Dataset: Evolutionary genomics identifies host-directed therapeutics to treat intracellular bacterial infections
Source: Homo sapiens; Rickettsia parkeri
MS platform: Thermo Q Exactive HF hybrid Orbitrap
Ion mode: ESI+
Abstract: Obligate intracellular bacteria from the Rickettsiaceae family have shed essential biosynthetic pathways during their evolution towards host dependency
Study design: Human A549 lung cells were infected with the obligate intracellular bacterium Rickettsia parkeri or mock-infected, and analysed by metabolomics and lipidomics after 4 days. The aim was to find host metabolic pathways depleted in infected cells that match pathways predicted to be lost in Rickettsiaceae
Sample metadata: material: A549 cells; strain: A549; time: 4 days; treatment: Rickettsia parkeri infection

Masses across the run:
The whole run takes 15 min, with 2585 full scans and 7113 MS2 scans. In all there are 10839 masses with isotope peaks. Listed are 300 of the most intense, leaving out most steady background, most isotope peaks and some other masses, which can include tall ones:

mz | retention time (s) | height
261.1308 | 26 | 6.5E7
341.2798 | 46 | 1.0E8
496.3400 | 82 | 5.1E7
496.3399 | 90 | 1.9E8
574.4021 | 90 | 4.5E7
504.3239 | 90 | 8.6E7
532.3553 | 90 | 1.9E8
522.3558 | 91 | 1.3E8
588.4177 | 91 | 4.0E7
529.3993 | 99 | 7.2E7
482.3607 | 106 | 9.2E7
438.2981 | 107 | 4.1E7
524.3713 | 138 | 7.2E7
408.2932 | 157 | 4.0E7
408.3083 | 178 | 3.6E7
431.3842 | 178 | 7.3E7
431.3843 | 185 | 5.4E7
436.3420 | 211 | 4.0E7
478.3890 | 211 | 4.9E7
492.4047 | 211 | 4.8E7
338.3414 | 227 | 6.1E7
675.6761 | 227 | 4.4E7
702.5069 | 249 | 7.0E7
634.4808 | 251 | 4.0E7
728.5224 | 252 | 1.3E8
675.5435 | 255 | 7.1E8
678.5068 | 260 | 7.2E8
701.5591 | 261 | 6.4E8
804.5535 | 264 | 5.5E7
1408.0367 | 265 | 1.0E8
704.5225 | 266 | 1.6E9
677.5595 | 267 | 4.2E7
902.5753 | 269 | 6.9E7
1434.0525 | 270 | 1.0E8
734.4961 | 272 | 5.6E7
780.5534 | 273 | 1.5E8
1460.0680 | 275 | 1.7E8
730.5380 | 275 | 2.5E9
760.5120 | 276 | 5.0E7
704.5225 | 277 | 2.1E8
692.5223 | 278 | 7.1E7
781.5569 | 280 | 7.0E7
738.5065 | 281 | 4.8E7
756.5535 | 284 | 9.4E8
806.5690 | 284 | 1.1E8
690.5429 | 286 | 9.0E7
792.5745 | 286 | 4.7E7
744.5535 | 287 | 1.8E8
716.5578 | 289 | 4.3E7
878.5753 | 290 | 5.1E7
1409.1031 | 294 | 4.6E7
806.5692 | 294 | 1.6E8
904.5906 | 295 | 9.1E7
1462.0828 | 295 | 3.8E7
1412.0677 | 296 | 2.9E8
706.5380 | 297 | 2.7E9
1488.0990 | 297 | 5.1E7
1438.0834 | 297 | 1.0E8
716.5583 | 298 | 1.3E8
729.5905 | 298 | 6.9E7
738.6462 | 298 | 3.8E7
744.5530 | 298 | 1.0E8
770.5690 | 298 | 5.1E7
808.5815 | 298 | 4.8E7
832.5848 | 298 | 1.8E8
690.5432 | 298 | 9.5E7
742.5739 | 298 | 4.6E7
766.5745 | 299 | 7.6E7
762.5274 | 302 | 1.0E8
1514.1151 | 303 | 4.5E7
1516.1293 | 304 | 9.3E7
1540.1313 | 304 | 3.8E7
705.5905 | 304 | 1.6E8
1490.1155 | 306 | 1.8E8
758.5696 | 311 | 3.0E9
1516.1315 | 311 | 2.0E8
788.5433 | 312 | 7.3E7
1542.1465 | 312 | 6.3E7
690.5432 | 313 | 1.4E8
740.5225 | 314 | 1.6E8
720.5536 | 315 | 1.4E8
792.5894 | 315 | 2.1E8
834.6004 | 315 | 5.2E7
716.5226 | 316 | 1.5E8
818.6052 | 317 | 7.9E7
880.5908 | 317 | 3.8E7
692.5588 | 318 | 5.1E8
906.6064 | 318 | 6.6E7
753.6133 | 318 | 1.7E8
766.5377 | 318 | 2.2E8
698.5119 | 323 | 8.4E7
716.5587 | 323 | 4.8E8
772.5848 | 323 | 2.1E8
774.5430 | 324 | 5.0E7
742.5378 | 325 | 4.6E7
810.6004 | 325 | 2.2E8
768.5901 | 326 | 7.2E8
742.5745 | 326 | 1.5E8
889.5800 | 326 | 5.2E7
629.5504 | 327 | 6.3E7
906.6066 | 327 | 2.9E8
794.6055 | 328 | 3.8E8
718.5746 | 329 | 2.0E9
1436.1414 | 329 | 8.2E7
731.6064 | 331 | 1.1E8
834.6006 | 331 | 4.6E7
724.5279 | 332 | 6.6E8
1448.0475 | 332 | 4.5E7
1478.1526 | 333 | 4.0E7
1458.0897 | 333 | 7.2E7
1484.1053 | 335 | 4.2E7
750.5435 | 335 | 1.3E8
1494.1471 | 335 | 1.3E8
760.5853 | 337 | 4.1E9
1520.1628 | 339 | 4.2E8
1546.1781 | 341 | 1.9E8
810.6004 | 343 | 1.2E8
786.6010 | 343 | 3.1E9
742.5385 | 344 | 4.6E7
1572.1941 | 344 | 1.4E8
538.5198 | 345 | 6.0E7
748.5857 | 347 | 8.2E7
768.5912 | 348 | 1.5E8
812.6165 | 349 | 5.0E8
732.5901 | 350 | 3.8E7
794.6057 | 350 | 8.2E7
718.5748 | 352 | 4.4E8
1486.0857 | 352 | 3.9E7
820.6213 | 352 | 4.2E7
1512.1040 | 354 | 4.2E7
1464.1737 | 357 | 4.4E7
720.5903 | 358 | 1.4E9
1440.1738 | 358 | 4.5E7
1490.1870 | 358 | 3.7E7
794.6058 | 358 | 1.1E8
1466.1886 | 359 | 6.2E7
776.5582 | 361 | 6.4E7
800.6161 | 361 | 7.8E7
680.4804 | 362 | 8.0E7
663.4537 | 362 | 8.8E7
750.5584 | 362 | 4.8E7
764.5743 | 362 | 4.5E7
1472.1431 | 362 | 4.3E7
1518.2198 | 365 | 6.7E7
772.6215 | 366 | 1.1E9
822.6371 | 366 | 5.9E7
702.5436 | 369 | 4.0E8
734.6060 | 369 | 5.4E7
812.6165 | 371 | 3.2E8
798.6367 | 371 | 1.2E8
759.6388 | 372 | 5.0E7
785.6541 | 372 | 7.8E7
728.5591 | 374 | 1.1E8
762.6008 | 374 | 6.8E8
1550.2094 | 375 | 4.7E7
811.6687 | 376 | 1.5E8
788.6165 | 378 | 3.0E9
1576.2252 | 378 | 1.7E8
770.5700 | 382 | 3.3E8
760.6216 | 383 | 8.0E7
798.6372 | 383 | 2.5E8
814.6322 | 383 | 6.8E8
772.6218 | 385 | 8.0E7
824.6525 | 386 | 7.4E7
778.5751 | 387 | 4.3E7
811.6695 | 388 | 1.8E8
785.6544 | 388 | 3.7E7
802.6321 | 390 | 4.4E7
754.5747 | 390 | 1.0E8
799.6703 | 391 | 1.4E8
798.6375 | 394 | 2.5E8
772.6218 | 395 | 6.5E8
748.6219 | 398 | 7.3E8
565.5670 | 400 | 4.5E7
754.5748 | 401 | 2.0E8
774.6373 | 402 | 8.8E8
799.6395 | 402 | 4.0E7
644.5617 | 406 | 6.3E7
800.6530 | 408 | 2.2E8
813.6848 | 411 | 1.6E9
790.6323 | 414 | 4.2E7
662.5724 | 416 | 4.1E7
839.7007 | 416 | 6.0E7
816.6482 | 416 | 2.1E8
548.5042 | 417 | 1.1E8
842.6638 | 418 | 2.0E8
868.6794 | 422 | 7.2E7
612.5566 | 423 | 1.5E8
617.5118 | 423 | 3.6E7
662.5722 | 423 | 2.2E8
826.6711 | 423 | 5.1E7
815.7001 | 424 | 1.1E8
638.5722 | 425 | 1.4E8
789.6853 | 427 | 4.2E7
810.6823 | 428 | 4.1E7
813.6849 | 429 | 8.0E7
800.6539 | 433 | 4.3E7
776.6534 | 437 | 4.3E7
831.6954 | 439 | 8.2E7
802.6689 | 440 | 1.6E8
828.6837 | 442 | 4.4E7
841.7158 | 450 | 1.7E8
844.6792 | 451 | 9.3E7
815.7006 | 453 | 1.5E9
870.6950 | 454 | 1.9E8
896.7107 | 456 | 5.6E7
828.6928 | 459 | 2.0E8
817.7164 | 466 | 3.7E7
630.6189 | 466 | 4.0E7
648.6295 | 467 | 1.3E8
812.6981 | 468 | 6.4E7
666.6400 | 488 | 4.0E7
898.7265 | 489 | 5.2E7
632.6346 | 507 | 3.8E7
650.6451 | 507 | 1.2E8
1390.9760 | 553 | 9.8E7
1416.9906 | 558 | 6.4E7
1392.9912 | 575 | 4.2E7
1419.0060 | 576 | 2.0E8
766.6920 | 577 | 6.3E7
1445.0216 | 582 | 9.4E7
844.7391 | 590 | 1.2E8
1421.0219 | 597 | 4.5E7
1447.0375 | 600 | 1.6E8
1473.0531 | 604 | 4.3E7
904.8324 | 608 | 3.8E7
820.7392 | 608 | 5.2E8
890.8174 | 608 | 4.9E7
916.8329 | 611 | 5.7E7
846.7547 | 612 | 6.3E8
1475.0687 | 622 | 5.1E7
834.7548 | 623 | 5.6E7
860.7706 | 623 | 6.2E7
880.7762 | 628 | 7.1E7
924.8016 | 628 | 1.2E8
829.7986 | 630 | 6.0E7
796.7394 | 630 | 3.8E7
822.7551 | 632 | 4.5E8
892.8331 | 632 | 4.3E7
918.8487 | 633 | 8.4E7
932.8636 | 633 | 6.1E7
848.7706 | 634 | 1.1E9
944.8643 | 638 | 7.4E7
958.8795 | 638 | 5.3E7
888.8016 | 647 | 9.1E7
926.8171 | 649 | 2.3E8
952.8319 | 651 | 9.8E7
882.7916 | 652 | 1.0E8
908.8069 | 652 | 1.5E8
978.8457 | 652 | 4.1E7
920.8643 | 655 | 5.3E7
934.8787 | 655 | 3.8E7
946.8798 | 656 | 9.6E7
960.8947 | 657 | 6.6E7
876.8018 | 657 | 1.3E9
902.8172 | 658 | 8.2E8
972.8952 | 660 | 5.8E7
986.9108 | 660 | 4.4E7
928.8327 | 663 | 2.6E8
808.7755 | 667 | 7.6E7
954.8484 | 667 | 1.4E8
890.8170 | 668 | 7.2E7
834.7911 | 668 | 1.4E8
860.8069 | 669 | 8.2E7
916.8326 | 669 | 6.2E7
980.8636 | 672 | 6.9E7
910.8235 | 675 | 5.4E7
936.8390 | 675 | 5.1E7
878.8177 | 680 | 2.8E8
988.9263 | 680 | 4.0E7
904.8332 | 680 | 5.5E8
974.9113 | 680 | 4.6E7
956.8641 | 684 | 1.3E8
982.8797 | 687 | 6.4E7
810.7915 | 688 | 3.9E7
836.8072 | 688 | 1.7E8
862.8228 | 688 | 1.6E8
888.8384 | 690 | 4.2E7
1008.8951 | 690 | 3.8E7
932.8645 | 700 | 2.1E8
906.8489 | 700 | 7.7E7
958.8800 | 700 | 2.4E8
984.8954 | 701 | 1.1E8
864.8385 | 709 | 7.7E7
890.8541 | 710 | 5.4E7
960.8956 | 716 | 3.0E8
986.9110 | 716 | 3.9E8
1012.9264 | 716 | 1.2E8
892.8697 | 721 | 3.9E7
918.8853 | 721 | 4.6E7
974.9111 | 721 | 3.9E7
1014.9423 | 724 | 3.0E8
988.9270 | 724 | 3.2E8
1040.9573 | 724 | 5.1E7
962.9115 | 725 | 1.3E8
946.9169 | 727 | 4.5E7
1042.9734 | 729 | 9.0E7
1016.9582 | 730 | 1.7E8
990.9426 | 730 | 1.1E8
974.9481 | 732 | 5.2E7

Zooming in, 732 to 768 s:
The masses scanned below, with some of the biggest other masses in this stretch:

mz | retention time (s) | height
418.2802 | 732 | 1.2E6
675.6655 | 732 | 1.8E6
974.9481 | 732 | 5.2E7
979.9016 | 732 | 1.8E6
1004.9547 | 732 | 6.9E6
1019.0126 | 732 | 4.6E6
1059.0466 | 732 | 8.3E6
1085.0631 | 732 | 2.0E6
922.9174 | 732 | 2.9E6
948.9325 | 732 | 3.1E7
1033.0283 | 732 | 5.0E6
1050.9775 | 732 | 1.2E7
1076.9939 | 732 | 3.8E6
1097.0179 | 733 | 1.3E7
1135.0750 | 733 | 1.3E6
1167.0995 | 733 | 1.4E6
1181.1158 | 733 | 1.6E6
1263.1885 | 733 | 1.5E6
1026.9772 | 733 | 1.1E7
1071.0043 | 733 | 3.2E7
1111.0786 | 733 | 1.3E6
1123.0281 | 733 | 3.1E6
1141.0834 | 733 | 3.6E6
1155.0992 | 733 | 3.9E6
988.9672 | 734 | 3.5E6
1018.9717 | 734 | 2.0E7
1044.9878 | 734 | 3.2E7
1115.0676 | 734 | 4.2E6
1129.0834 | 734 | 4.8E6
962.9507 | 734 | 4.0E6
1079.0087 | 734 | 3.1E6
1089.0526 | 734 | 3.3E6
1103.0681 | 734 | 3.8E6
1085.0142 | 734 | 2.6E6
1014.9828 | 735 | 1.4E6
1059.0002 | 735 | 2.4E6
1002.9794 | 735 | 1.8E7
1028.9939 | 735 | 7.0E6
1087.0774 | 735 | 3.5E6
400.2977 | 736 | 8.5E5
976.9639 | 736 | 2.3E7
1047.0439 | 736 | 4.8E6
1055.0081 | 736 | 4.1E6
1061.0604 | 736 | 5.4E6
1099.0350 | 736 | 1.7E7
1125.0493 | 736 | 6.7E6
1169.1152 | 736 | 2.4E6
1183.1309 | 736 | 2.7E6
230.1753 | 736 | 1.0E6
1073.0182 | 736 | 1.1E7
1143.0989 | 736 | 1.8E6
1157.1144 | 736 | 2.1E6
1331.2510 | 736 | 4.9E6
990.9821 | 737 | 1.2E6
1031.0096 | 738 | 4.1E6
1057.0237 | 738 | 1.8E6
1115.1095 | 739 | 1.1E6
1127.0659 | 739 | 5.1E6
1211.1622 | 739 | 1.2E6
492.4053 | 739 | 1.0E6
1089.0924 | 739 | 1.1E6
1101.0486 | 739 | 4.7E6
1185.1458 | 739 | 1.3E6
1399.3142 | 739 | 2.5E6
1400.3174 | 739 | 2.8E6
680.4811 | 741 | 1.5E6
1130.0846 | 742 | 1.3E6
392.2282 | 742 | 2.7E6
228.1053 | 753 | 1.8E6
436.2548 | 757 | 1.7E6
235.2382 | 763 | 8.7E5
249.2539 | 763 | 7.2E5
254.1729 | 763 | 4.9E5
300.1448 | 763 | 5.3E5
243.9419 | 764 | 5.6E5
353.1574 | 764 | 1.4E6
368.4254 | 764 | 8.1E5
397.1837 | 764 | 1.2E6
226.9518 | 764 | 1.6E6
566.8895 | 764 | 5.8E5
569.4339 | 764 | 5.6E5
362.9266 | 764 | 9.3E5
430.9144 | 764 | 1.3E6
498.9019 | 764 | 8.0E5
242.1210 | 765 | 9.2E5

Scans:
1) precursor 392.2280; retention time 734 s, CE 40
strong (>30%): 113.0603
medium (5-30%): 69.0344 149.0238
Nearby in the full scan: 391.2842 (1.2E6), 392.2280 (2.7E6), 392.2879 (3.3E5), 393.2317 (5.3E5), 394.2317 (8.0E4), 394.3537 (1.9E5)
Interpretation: [M+NH4]+ of C18H30O8; best candidate, uncertain: C=C(C)C(=O)OCCOCCOCCOCCOCCOC(=O)C(=C)C.
Peaks:
- m/z 69.0344 C4H5O+
- m/z 113.0603 C6H9O2+
- m/z 149.0238 C8H5O3+
Possible structures for C18H30O8 [M+NH4]+ (probability):
- C=C(C)C(=O)OCCOCCOCCOCCOCCOC(=O)C(=C)C 0.69
- something else 0.31

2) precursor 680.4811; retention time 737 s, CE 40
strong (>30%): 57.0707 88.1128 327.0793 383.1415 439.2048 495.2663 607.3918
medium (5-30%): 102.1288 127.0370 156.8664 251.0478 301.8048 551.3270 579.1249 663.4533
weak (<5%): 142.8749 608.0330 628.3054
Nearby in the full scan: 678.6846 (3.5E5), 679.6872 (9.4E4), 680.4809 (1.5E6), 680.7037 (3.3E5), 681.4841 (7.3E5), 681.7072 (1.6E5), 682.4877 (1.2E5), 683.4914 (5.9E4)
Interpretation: Ion formula probably C42H67NO4P+.
Peaks:
- m/z 57.0707 C4H9+
- m/z 251.0478 C12H12O4P+
- m/z 327.0793 C18H16O4P+
- m/z 439.2048 C26H32O4P+

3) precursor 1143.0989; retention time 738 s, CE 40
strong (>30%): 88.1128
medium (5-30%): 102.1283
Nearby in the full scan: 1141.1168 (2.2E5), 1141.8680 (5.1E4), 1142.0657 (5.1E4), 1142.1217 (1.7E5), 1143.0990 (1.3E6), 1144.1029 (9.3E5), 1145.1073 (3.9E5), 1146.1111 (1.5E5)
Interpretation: Fragments with one fitting formula: 102.1283 C6H16N+, 88.1128 C5H14N+.

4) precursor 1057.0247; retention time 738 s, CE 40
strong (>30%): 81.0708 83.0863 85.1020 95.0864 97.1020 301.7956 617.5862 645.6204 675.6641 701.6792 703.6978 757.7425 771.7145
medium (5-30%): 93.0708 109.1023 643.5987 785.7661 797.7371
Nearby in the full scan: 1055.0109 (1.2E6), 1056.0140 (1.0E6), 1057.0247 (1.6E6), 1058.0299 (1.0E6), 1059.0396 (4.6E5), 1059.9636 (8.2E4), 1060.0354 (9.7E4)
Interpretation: Ion formula probably C69H134NO5+.
Peaks:
- m/z 81.0708 C6H9+
- m/z 83.0863 C6H11+
- m/z 85.1020 C6H13+
- m/z 93.0708 C7H9+
- m/z 95.0864 C7H11+
- m/z 97.1020 C7H13+
- m/z 109.1023 C8H13+
- m/z 645.6204 C43H81O3+
- m/z 771.7145 C50H93NO4+•
- m/z 785.7661 C52H99NO3+•

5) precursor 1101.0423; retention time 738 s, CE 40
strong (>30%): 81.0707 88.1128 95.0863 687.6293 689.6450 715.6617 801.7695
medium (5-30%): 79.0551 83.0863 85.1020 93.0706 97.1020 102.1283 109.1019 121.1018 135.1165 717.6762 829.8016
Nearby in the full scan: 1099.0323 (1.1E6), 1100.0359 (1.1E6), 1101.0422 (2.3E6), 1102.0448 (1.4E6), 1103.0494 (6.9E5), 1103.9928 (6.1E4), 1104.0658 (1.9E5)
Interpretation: Ion formula probably C71H136NO6+. What was isolated is the M+2 isotope of that ion.

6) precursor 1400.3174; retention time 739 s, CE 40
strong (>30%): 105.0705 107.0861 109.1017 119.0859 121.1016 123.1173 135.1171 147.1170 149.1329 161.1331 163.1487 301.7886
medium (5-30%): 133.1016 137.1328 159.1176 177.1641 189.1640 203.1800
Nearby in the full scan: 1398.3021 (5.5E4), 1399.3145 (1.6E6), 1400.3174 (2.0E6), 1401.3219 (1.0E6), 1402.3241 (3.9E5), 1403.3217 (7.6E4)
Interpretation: Fragments with one fitting formula: 163.1487 C12H19+, 161.1331 C12H17+, 159.1176 C12H15+, 149.1329 C11H17+, 133.1016 C10H13+, 123.1173 C9H15+, 121.1016 C9H13+, 119.0859 C9H11+, 109.1017 C8H13+, 107.0861 C8H11+, 105.0705 C8H9+.

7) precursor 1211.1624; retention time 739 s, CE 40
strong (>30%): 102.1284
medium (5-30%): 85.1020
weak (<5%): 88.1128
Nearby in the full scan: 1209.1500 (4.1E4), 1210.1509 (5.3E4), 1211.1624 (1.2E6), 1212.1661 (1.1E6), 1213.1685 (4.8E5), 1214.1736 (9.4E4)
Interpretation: Fragments with one fitting formula: 102.1284 C6H16N+, 85.1020 C6H13+.

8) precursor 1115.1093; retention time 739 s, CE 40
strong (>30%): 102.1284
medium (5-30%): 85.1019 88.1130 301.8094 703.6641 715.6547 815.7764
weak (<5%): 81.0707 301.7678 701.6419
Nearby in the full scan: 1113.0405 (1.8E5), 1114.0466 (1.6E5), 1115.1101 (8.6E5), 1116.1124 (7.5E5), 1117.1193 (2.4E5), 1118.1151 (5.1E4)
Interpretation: Fragments with one fitting formula: 102.1284 C6H16N+, 88.1130 C5H14N+, 85.1019 C6H13+.

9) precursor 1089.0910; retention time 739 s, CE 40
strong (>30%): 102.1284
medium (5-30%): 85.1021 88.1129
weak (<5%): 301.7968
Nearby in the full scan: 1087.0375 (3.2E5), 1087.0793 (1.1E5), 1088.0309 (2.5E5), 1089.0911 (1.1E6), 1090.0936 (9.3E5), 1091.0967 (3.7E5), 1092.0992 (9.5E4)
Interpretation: Fragments with one fitting formula: 102.1284 C6H16N+, 88.1129 C5H14N+, 85.1021 C6H13+.

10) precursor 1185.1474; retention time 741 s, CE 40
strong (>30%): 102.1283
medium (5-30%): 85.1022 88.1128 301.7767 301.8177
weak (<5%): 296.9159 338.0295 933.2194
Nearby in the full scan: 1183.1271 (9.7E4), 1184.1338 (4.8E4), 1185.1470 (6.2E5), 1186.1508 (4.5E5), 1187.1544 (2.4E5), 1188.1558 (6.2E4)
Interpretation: Fragments with one fitting formula: 102.1283 C6H16N+, 88.1128 C5H14N+, 85.1022 C6H13+.

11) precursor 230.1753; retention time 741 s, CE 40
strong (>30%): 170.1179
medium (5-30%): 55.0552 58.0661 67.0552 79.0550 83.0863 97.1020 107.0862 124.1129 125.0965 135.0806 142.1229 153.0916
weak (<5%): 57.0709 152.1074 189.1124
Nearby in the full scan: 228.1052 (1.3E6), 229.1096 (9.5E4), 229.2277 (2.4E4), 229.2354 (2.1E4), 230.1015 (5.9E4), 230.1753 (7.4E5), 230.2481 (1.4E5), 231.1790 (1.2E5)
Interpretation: C12H24NO3+; most likely C12H23NO3 as [M+H]+. No structure assigned. Likely class: Fatty Acyls.
Peaks:
- m/z 55.0552 C4H7+
- m/z 58.0661 C3H8N+
- m/z 67.0552 C5H7+
- m/z 79.0550 C6H7+
- m/z 83.0863 C6H11+
- m/z 97.1020 C7H13+
- m/z 107.0862 C8H11+
- m/z 124.1129 C8H14N+
- m/z 125.0965 C8H13O+
- m/z 135.0806 C9H11O+
- m/z 142.1229 C8H16NO+ (loss of C4H8O2)
- m/z 152.1074 C9H14NO+
- m/z 153.0916 C9H13O2+
- m/z 170.1179 C9H16NO2+ (loss of C3H8O)

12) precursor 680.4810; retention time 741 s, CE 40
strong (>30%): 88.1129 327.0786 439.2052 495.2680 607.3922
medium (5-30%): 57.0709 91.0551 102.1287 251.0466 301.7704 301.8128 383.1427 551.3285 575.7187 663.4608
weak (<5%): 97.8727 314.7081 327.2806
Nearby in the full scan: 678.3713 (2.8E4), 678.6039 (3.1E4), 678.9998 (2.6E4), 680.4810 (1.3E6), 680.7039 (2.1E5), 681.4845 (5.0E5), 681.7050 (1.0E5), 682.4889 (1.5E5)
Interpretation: Ion formula probably C42H67NO4P+.
Peaks:
- m/z 57.0709 C4H9+
- m/z 91.0551 C7H7+
- m/z 383.1427 C22H24O4P+
- m/z 439.2052 C26H32O4P+
- m/z 495.2680 C30H40O4P+

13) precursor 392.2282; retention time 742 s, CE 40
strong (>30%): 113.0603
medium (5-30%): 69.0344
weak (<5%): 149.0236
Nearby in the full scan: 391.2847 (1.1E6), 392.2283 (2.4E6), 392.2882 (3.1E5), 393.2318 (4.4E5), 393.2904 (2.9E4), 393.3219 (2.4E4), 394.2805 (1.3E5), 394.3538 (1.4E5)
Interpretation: [M+NH4]+ of C18H30O8; best candidate, uncertain: C=C(C)C(=O)OCCOCCOCCOCCOCCOC(=O)C(=C)C.
Peaks:
- m/z 69.0344 C4H5O+
- m/z 113.0603 C6H9O2+
- m/z 149.0236 C8H5O3+
Possible structures for C18H30O8 [M+NH4]+ (probability):
- C=C(C)C(=O)OCCOCCOCCOCCOCCOC(=O)C(=C)C 0.68
- something else 0.32

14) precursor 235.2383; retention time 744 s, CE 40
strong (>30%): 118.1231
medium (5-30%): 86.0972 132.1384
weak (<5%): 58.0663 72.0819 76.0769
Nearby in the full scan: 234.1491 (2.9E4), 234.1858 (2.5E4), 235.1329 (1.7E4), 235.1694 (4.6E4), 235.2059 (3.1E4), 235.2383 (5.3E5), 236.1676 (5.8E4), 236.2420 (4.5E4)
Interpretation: Ion formula probably C12H31N2O2+. A better scan would help confirm this.
Peaks:
- m/z 58.0663 C3H8N+
- m/z 72.0819 C4H10N+
- m/z 76.0769 C3H10NO+
- m/z 86.0972 C5H12N+
- m/z 118.1231 C6H16NO+
- m/z 132.1384 C7H18NO+

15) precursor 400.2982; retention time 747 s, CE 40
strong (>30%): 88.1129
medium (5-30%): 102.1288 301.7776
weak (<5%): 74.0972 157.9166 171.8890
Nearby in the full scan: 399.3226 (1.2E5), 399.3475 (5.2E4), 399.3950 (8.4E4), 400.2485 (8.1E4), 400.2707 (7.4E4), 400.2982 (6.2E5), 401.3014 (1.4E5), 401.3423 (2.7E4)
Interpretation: Fragments with one fitting formula: 102.1288 C6H16N+, 88.1129 C5H14N+. Ranked ion formulas (unconfirmed): C22H43NO3P+, score 0.11.

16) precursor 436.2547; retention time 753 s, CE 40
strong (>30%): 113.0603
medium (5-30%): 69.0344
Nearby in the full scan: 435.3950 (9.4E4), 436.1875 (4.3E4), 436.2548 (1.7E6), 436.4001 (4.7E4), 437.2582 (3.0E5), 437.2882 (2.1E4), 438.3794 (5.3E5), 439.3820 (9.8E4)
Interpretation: [M+NH4]+ of C20H34O9; best candidate, uncertain: C=C(C)C(=O)OCCOCCOCCOCCOCCOCCOC(=O)C(=C)C. Likely class: Carboxylic acids and derivatives.
Peaks:
- m/z 69.0344 C4H5O+
- m/z 113.0603 C6H9O2+
Possible structures for C20H34O9 [M+NH4]+ (probability):
- C=C(C)C(=O)OCCOCCOCCOCCOCCOCCOC(=O)C(=C)C 0.68
- something else 0.32

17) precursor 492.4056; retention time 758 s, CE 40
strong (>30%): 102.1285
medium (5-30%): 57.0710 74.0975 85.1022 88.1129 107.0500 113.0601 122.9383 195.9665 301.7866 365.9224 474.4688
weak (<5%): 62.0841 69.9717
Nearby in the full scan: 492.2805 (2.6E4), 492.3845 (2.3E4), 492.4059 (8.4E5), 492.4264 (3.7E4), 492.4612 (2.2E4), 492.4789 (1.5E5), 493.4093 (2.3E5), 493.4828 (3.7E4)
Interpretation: Ion formula probably C30H54NO4+.
Peaks:
- m/z 57.0710 C4H9+
- m/z 85.1022 C6H13+
- m/z 107.0500 C7H7O+
- m/z 113.0601 C6H9O2+

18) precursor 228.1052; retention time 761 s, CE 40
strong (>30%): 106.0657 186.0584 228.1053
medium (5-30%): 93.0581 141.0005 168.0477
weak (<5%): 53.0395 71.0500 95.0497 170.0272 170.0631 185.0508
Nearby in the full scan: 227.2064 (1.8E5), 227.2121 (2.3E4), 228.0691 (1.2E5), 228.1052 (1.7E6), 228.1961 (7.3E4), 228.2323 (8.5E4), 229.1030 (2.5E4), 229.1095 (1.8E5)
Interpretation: Reads as metal adduct ion.

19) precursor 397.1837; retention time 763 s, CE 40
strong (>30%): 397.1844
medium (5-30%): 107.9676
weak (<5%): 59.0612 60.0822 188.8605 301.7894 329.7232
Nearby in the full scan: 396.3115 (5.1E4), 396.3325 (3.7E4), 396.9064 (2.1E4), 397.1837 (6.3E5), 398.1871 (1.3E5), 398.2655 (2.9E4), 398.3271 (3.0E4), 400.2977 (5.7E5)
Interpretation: Composition C18H30NaO8+; not identified further. This ion alone may not settle the call.

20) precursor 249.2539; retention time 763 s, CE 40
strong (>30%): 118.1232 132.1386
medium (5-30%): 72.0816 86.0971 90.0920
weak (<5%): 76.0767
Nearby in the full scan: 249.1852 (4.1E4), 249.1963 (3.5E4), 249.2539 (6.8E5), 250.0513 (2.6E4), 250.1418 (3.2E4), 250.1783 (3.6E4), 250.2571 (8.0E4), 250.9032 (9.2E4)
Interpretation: Fragments with one fitting formula: 132.1386 C7H18NO+, 118.1232 C6H16NO+, 90.0920 C4H12NO+.

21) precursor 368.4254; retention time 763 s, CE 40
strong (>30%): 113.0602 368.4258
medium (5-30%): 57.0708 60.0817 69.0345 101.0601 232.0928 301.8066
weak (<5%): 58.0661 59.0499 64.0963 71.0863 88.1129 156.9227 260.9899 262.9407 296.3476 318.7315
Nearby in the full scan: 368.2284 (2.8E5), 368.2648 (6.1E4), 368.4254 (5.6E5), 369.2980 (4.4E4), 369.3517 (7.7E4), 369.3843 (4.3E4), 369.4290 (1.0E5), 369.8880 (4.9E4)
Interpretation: Ion formula probably C25H54N+. A better scan would help confirm this.

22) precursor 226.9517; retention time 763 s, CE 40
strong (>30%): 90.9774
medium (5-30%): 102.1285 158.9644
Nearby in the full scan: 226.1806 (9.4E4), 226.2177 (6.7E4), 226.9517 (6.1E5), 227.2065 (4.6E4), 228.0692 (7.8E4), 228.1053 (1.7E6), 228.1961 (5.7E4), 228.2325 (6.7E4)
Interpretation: Reads as salt cluster ion.

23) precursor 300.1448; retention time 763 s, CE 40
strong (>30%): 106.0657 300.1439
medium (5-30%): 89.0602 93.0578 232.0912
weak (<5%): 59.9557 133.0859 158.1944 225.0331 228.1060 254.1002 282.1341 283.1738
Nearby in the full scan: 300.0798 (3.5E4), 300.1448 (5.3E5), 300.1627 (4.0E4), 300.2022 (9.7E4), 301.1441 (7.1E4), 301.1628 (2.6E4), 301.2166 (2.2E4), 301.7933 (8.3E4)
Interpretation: Ranked ion formulas (unconfirmed): C14H22NO6+, score 0.67. The first would be C14H21NO6 as [M+H]+. Under C14H22NO6+: assigned product ions: 133.0859 C6H13O3+, 106.0657 C7H8N+, 89.0602 C4H9O2+.

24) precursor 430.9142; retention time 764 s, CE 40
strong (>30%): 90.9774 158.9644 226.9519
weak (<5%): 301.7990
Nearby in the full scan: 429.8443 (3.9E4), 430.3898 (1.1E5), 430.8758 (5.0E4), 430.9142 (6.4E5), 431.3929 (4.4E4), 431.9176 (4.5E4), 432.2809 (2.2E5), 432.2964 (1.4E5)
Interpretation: Reads as salt cluster ion.

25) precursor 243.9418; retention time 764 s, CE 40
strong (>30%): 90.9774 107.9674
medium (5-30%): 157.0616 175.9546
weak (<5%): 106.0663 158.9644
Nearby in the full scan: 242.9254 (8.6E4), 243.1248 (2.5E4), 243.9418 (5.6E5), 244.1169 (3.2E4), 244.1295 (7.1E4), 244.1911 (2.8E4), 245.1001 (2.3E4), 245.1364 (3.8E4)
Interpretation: Reads as inorganic or metal-containing ion.

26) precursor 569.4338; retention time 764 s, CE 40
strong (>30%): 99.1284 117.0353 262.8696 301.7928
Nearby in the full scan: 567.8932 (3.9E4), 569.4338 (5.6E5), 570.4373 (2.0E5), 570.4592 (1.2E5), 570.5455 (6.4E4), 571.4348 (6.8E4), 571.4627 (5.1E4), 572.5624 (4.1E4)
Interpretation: Composition C35H62KO3+; not identified further. This ion alone may not settle the call. Much of the strong signal is not assigned to this ion.

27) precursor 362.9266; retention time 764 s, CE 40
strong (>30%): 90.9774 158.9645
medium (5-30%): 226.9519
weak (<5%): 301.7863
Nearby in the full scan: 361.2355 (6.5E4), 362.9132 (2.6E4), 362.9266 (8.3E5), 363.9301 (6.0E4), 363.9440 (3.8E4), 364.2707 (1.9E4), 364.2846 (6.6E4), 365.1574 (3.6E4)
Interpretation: Reads as salt cluster ion.

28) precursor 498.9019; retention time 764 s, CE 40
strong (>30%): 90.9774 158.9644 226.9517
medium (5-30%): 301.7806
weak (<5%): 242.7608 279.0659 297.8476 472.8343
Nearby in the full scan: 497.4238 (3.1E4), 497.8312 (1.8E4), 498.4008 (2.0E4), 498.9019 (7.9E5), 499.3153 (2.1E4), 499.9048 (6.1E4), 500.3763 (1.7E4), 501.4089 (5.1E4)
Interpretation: Reads as salt cluster ion.

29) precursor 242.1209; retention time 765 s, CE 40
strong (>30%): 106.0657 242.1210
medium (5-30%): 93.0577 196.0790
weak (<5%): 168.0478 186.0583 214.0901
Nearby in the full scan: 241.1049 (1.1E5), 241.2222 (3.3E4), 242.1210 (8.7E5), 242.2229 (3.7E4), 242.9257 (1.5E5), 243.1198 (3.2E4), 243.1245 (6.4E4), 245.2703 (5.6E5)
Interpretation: Ion formula probably C12H20NO2S+. A better scan would help confirm this.
Peaks:
- m/z 106.0657 C7H8N+
- m/z 214.0901 C10H16NO2S+ (loss of C2H4)
- m/z 242.1210 C12H20NO2S+ (precursor)

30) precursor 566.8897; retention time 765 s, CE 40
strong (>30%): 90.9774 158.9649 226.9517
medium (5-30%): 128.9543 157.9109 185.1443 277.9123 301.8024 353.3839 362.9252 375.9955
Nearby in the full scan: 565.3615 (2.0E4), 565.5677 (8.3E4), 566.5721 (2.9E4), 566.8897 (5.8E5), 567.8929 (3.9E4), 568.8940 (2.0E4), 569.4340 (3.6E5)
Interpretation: Reads as salt cluster ion.

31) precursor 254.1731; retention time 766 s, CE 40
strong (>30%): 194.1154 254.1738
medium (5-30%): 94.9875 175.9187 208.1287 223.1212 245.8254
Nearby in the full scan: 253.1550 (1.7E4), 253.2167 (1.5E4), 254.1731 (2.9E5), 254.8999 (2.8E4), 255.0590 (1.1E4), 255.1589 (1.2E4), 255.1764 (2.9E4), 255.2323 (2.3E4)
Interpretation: Ion formula probably C12H25NNaO3+. A better scan would help confirm this.
Peaks:
- m/z 194.1154 C9H17NNaO2+ (loss of C3H8O)
- m/z 254.1738 C12H25NNaO3+ (precursor)

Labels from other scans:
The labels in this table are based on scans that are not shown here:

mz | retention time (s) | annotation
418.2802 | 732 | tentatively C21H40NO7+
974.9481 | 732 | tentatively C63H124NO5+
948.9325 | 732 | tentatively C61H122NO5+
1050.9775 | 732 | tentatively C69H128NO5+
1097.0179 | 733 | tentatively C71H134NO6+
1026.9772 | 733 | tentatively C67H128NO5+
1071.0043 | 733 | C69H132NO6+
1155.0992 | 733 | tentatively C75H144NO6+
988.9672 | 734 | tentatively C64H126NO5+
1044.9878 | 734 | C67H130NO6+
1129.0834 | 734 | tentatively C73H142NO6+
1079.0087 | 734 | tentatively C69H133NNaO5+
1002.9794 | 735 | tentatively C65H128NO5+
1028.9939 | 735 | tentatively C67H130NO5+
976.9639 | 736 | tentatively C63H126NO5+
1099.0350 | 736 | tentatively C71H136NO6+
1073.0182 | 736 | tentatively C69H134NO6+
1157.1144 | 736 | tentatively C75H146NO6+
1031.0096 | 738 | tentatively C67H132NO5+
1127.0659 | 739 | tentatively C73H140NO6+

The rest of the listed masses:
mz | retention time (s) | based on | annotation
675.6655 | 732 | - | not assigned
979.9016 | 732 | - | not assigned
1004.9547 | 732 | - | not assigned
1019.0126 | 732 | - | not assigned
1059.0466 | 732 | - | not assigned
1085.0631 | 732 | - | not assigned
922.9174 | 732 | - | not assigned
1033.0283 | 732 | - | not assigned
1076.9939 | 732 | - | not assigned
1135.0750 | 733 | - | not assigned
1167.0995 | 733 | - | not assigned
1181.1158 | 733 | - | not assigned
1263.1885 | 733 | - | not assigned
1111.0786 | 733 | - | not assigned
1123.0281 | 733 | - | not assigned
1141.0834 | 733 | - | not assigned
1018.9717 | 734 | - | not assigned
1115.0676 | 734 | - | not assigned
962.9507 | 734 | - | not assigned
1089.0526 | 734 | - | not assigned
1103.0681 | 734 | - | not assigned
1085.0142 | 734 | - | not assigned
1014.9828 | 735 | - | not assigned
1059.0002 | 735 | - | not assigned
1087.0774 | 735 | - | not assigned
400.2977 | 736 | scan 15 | not assigned
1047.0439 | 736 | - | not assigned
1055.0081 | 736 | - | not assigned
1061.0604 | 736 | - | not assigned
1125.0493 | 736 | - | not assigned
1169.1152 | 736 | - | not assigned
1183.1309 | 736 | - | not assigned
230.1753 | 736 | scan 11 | probably C12H23NO3 [M+H]+
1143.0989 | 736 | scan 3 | not assigned
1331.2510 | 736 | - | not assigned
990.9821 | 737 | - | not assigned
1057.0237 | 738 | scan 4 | tentatively C69H134NO5+
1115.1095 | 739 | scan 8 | not assigned
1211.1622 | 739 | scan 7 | not assigned
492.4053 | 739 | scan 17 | tentatively C30H54NO4+
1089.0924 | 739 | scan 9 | not assigned
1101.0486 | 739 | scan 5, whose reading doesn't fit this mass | not assigned
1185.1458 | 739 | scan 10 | not assigned
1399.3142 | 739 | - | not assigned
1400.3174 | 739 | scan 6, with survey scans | probably an isotope peak of 1399.3142
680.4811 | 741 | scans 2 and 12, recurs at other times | tentatively C42H67NO4P+ (perhaps background, or a peak's tail)
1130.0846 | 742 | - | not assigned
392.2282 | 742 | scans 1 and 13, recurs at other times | tentatively C=C(C)C(=O)OCCOCCOCCOCCOCCOC(=O)C(=C)C, C18H30O8 [M+NH4]+, usually a lab contaminant (perhaps background, or a peak's tail)
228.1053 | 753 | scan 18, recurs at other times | probably a metal adduct ion (perhaps background, or a peak's tail)
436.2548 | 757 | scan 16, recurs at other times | tentatively C=C(C)C(=O)OCCOCCOCCOCCOCCOCCOC(=O)C(=C)C, C20H34O9 [M+NH4]+, usually a lab contaminant (perhaps background, or a peak's tail)
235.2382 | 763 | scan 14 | tentatively C12H31N2O2+
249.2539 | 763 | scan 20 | not assigned
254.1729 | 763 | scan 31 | tentatively C12H25NNaO3+
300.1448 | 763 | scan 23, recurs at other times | not assigned (perhaps background, or a peak's tail)
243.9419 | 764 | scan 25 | probably an inorganic or metal-containing ion
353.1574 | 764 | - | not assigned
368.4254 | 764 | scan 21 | tentatively C25H54N+
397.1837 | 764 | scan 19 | probably C18H30NaO8+
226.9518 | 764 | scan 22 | probably a salt cluster ion
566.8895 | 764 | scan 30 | probably a salt cluster ion
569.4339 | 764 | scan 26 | probably C35H62KO3+ (the spectrum may be mixed)
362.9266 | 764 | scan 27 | probably a salt cluster ion
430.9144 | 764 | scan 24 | probably a salt cluster ion
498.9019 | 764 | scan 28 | probably a salt cluster ion
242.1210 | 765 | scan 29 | tentatively C12H20NO2S+